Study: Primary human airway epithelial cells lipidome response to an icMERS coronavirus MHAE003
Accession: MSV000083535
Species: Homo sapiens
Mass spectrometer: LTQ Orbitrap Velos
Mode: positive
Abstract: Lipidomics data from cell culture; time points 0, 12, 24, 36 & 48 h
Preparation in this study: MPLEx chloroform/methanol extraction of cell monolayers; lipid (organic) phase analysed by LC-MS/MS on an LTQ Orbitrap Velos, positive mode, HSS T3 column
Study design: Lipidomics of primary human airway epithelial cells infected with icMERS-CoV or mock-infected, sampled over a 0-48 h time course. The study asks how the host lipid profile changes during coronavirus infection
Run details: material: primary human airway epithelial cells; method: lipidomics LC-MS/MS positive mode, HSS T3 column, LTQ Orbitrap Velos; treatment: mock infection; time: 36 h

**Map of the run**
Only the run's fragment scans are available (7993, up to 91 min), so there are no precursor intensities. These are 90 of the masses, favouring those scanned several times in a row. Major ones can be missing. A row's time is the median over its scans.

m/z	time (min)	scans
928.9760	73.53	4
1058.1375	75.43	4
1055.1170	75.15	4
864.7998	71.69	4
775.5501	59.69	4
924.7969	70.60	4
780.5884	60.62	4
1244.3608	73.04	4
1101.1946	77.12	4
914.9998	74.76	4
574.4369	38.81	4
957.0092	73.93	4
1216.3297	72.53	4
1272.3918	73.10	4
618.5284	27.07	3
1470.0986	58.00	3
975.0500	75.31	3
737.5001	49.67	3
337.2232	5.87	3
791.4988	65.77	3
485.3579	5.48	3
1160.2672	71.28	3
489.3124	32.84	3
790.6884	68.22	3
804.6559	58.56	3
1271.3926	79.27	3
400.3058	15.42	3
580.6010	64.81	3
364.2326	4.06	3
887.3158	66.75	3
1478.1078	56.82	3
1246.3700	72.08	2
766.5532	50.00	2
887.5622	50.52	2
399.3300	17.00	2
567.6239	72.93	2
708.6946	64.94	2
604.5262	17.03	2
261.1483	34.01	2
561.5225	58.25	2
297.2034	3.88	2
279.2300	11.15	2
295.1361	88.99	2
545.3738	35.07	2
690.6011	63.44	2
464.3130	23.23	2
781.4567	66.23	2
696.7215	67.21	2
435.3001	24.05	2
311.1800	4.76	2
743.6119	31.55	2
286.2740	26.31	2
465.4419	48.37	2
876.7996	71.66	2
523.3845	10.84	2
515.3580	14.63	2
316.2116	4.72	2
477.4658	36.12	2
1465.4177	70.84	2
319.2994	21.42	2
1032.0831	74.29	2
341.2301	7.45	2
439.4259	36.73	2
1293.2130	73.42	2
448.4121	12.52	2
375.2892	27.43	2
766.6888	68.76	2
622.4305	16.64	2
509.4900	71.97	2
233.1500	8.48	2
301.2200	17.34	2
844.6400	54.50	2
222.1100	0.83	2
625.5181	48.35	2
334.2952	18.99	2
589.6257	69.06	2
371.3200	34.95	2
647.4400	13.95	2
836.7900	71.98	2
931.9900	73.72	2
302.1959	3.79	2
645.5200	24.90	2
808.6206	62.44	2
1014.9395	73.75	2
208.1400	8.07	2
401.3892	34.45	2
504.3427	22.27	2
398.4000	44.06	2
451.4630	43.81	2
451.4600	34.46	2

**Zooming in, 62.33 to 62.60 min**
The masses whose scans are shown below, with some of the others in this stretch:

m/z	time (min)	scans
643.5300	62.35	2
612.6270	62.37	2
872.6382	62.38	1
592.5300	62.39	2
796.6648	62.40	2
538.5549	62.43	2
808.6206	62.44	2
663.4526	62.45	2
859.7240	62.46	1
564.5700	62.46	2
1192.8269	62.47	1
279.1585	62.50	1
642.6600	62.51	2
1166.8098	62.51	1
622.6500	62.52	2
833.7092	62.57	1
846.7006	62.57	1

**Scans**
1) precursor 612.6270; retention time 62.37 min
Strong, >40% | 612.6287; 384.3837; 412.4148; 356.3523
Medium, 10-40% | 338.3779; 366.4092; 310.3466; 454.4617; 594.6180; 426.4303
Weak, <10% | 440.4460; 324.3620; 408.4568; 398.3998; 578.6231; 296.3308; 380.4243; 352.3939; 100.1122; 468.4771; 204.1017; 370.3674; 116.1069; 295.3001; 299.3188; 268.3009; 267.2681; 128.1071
Best ion formula, uncertain: C39H82NO3+. Estimated probability 0.77.
Peak assignments:
- m/z 612.6287 precursor
- m/z 594.6180 C39H80NO2+ (loss of H2O)
- m/z 468.4771 C30H62NO2+
- m/z 454.4617 C29H60NO2+
- m/z 440.4460 C28H58NO2+
- m/z 426.4303 C27H56NO2+
- m/z 412.4148 C26H54NO2+
- m/z 408.4568 C28H58N+
- m/z 398.3998 C25H52NO2+
- m/z 384.3837 C24H50NO2+
- m/z 380.4243 C26H54N+
- m/z 366.4092 C25H52N+
- m/z 356.3523 C22H46NO2+
- m/z 352.3939 C24H50N+
- m/z 338.3779 C23H48N+
- m/z 324.3620 C22H46N+
- m/z 310.3466 C21H44N+
- m/z 296.3308 C20H42N+
- m/z 100.1122 C6H14N+

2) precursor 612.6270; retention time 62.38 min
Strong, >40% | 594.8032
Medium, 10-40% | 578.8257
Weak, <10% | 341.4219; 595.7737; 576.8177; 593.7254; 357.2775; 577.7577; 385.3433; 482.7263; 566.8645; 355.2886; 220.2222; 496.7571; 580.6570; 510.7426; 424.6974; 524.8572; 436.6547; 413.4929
Best ion formula, uncertain: C39H82NO3+. A better scan would help confirm this. Some main peaks are unassigned, so the spectrum may be mixed.

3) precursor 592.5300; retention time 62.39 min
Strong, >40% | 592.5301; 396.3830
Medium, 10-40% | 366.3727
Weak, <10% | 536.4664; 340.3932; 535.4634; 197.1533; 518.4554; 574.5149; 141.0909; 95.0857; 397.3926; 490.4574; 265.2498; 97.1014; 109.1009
Best ion formula, uncertain: C37H70NO4+. Estimated probability 0.51.
Peak assignments:
- m/z 592.5301 precursor
- m/z 536.4664 C33H62NO4+ (loss of C4H8)
- m/z 518.4554 C33H60NO3+ (loss of C4H10O)
- m/z 396.3830 C25H50NO2+
- m/z 366.3727 C24H48NO+
- m/z 340.3932 C23H50N+
- m/z 197.1533 C12H21O2+

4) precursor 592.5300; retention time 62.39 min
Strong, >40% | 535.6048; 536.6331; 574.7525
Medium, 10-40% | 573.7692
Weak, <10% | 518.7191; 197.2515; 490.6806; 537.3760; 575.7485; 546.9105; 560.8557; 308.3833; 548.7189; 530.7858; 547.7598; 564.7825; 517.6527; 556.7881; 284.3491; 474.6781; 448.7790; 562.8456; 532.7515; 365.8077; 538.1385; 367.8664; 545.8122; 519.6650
Reads as inorganic or metal-containing ion. A better scan would help confirm this. Estimated probability 0.78.

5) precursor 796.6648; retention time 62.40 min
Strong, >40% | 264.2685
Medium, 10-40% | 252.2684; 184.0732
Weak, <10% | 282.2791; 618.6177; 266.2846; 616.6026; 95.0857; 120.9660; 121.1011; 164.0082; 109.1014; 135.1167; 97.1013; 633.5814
The fragments point to hexosylceramide: HexCer 18:1;O2/23:1, C47H89NO8, [M+H]+.
Peak assignments:
- m/z 282.2791 C18H36NO+
- m/z 264.2685 C18H34N+
- m/z 252.2684 C17H34N+

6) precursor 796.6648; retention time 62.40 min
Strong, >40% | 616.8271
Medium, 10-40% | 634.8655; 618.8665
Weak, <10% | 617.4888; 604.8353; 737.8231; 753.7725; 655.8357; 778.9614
The ion is C47H90NO8+. A better scan would help confirm this. Some main peaks are unassigned, so the spectrum may be mixed.

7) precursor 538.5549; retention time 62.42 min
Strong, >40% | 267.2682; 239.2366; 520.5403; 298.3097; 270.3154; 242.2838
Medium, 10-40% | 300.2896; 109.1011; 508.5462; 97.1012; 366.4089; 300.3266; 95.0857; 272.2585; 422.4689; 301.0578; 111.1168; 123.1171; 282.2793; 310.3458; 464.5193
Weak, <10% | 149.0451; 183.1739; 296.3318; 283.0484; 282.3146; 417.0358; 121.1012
Likely formula C35H71NO2 ([M+H]+, ion C35H72NO2+). Estimated probability 0.87.
Peak assignments:
- m/z 508.5462 C34H70NO+ (loss of CH2O)
- m/z 464.5193 C32H66N+ (loss of C3H6O2)
- m/z 422.4689 C29H60N+
- m/z 366.4089 C25H52N+
- m/z 310.3458 C21H44N+
- m/z 300.3266 C19H42NO+
- m/z 300.2896 C18H38NO2+
- m/z 298.3097 C19H40NO+
- m/z 296.3318 C20H42N+
- m/z 282.3146 C19H40N+
- m/z 282.2793 C18H36NO+
- m/z 272.2585 C16H34NO2+
- m/z 270.3154 C18H40N+
- m/z 267.2682 C18H35O+
- m/z 242.2838 C16H36N+
- m/z 239.2366 C16H31O+
- m/z 183.1739 C12H23O+
- m/z 123.1171 C9H15+
- m/z 121.1012 C9H13+
- m/z 111.1168 C8H15+
- m/z 109.1011 C8H13+
- m/z 97.1012 C7H13+
- m/z 95.0857 C7H11+
Structure candidates for C35H71NO2 [M+H]+, most likely first:
- 0.10 2-(heptadecylamino)octadec-4-ene-1,3-diol, CCCCCCCCCCCCCC=CC(O)C(CO)NCCCCCCCCCCCCCCCCC
- 0.90 other

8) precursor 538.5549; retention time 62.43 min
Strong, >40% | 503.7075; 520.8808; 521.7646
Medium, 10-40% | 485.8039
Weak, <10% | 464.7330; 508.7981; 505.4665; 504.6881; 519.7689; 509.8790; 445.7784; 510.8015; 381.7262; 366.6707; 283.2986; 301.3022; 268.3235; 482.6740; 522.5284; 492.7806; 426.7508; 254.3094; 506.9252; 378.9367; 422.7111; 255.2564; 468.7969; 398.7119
The ion is C35H72NO2+. A better scan would help confirm this.

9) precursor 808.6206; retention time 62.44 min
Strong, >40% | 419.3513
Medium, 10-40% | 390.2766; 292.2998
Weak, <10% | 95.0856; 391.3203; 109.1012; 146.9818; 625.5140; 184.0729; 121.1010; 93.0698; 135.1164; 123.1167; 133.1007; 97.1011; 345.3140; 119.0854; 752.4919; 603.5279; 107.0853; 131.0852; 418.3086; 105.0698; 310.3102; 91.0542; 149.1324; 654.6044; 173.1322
Best ion formula, uncertain: C47H87NO7P+. Estimated probability 0.83.
Peak assignments:
- m/z 419.3513 C27H47O3+
- m/z 391.3203 C25H43O3+
- m/z 292.2998 C20H38N+
- m/z 184.0729 C5H15NO4P+
- m/z 109.1012 C8H13+
- m/z 95.0856 C7H11+

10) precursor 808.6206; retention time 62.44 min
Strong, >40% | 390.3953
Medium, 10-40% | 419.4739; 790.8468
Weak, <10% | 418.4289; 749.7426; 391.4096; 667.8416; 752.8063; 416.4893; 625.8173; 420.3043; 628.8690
Best ion formula, uncertain: C47H87NO7P+. A better scan would help confirm this. Some main peaks are unassigned, so the spectrum may be mixed.

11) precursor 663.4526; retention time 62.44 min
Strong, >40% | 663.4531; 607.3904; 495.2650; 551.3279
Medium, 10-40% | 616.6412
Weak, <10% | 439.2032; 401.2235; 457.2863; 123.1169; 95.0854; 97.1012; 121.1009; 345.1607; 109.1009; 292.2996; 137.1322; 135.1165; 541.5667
Likely Tris(2,4-di-tert-butylphenyl)phosphate, CC(C)(C)c1ccc(OP(=O)(Oc2ccc(C(C)(C)C)cc2C(C)(C)C)Oc2ccc(C(C)(C)C)cc2C(C)(C)C)c(C(C)(C)C)c1 (C42H63O4P, [M+H]+). Estimated probability 0.77.
Peak assignments:
- m/z 663.4531 precursor
- m/z 607.3904 C38H56O4P+ (loss of C4H8)
- m/z 551.3279 C34H48O4P+
- m/z 495.2650 C30H40O4P+
- m/z 457.2863 C28H42O3P+
- m/z 439.2032 C26H32O4P+
- m/z 401.2235 C24H34O3P+
Structure candidates for C42H63O4P [M+H]+, most likely first:
- 0.77 Tris(2,4-di-tert-butylphenyl)phosphate, CC(C)(C)c1ccc(OP(=O)(Oc2ccc(C(C)(C)C)cc2C(C)(C)C)Oc2ccc(C(C)(C)C)cc2C(C)(C)C)c(C(C)(C)C)c1
- 0.04 tris(3,5-ditert-butylphenyl) phosphate, CC(C)(C)c1cc(OP(=O)(Oc2cc(C(C)(C)C)cc(C(C)(C)C)c2)Oc2cc(C(C)(C)C)cc(C(C)(C)C)c2)cc(C(C)(C)C)c1
- 0.19 other

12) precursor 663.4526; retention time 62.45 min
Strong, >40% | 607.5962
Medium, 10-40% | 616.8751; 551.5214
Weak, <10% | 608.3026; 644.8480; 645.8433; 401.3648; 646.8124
Best ion formula, uncertain: C42H64O4P+. A better scan would help confirm this. Some main peaks are unassigned, so the spectrum may be mixed.

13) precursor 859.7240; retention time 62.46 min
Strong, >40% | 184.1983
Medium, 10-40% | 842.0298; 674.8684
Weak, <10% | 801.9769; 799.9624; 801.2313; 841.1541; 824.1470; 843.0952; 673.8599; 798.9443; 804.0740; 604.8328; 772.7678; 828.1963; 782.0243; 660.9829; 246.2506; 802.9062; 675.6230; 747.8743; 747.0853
Best ion formula, uncertain: C49H100N2O7P+. A better scan would help confirm this. Some main peaks are unassigned, so the spectrum may be mixed.

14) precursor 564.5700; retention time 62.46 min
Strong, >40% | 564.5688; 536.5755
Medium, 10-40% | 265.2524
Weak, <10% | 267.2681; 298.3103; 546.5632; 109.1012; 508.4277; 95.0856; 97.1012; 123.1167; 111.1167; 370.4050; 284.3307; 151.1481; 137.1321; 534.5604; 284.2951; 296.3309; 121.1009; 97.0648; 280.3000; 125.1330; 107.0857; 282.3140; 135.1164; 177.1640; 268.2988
The ion is C37H74NO2+. Estimated probability 0.98.
Peak assignments:
- m/z 564.5688 precursor
- m/z 546.5632 C37H72NO+ (loss of H2O)
- m/z 536.5755 C36H74NO+ (loss of CO)
- m/z 370.4050 C24H52NO+
- m/z 298.3103 C19H40NO+
- m/z 284.3307 C19H42N+
- m/z 267.2681 C18H35O+
- m/z 265.2524 C18H33O+
- m/z 123.1167 C9H15+
- m/z 111.1167 C8H15+
- m/z 109.1012 C8H13+
- m/z 97.1012 C7H13+
- m/z 95.0856 C7H11+

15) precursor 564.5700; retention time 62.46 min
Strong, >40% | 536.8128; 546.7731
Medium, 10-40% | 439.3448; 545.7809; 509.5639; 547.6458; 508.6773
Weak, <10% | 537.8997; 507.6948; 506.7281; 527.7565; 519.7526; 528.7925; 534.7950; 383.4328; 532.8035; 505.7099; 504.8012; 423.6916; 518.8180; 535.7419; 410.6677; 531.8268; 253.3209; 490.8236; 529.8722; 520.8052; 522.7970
The ion is C37H74NO2+. A better scan would help confirm this.

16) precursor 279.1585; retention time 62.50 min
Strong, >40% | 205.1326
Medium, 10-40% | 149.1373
Best ion formula, uncertain: C16H23O4+. A better scan would help confirm this. Some main peaks are unassigned, so the spectrum may be mixed.

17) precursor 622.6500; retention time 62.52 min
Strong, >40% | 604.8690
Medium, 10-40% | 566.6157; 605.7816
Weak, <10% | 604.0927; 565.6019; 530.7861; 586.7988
Reads as inorganic or metal-containing ion. A better scan would help confirm this. Estimated probability 0.78.

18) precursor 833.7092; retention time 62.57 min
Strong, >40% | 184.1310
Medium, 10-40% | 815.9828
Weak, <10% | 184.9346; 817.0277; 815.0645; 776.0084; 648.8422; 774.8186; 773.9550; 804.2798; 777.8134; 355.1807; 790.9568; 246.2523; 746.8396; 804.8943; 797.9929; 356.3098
The ion is C47H98N2O7P+. A better scan would help confirm this. Some main peaks are unassigned, so the spectrum may be mixed.

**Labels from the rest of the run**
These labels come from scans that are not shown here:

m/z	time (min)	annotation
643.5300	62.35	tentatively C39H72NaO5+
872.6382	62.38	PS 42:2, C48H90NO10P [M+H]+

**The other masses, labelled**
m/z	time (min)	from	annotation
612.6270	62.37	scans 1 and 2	tentatively C39H82NO3+
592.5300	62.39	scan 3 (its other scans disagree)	tentatively C37H70NO4+
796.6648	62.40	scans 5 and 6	HexCer 18:1;O2/23:1, C47H89NO8 [M+H]+
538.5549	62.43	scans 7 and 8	probably C35H71NO2 [M+H]+
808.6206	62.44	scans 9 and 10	tentatively C47H87NO7P+
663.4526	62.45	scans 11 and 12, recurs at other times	likely Tris(2,4-di-tert-butylphenyl)phosphate, C42H63O4P [M+H]+, usually a lab contaminant (perhaps background, or a peak's tail)
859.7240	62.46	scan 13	tentatively C49H100N2O7P+ (the spectrum may be mixed)
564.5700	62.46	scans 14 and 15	C37H74NO2+
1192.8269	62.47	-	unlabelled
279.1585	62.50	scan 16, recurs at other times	tentatively C16H23O4+ (the spectrum may be mixed) (perhaps background, or a peak's tail)
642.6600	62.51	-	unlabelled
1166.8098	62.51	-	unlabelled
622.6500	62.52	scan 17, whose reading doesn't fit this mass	unlabelled
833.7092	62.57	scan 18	probably C47H98N2O7P+ (the spectrum may be mixed)
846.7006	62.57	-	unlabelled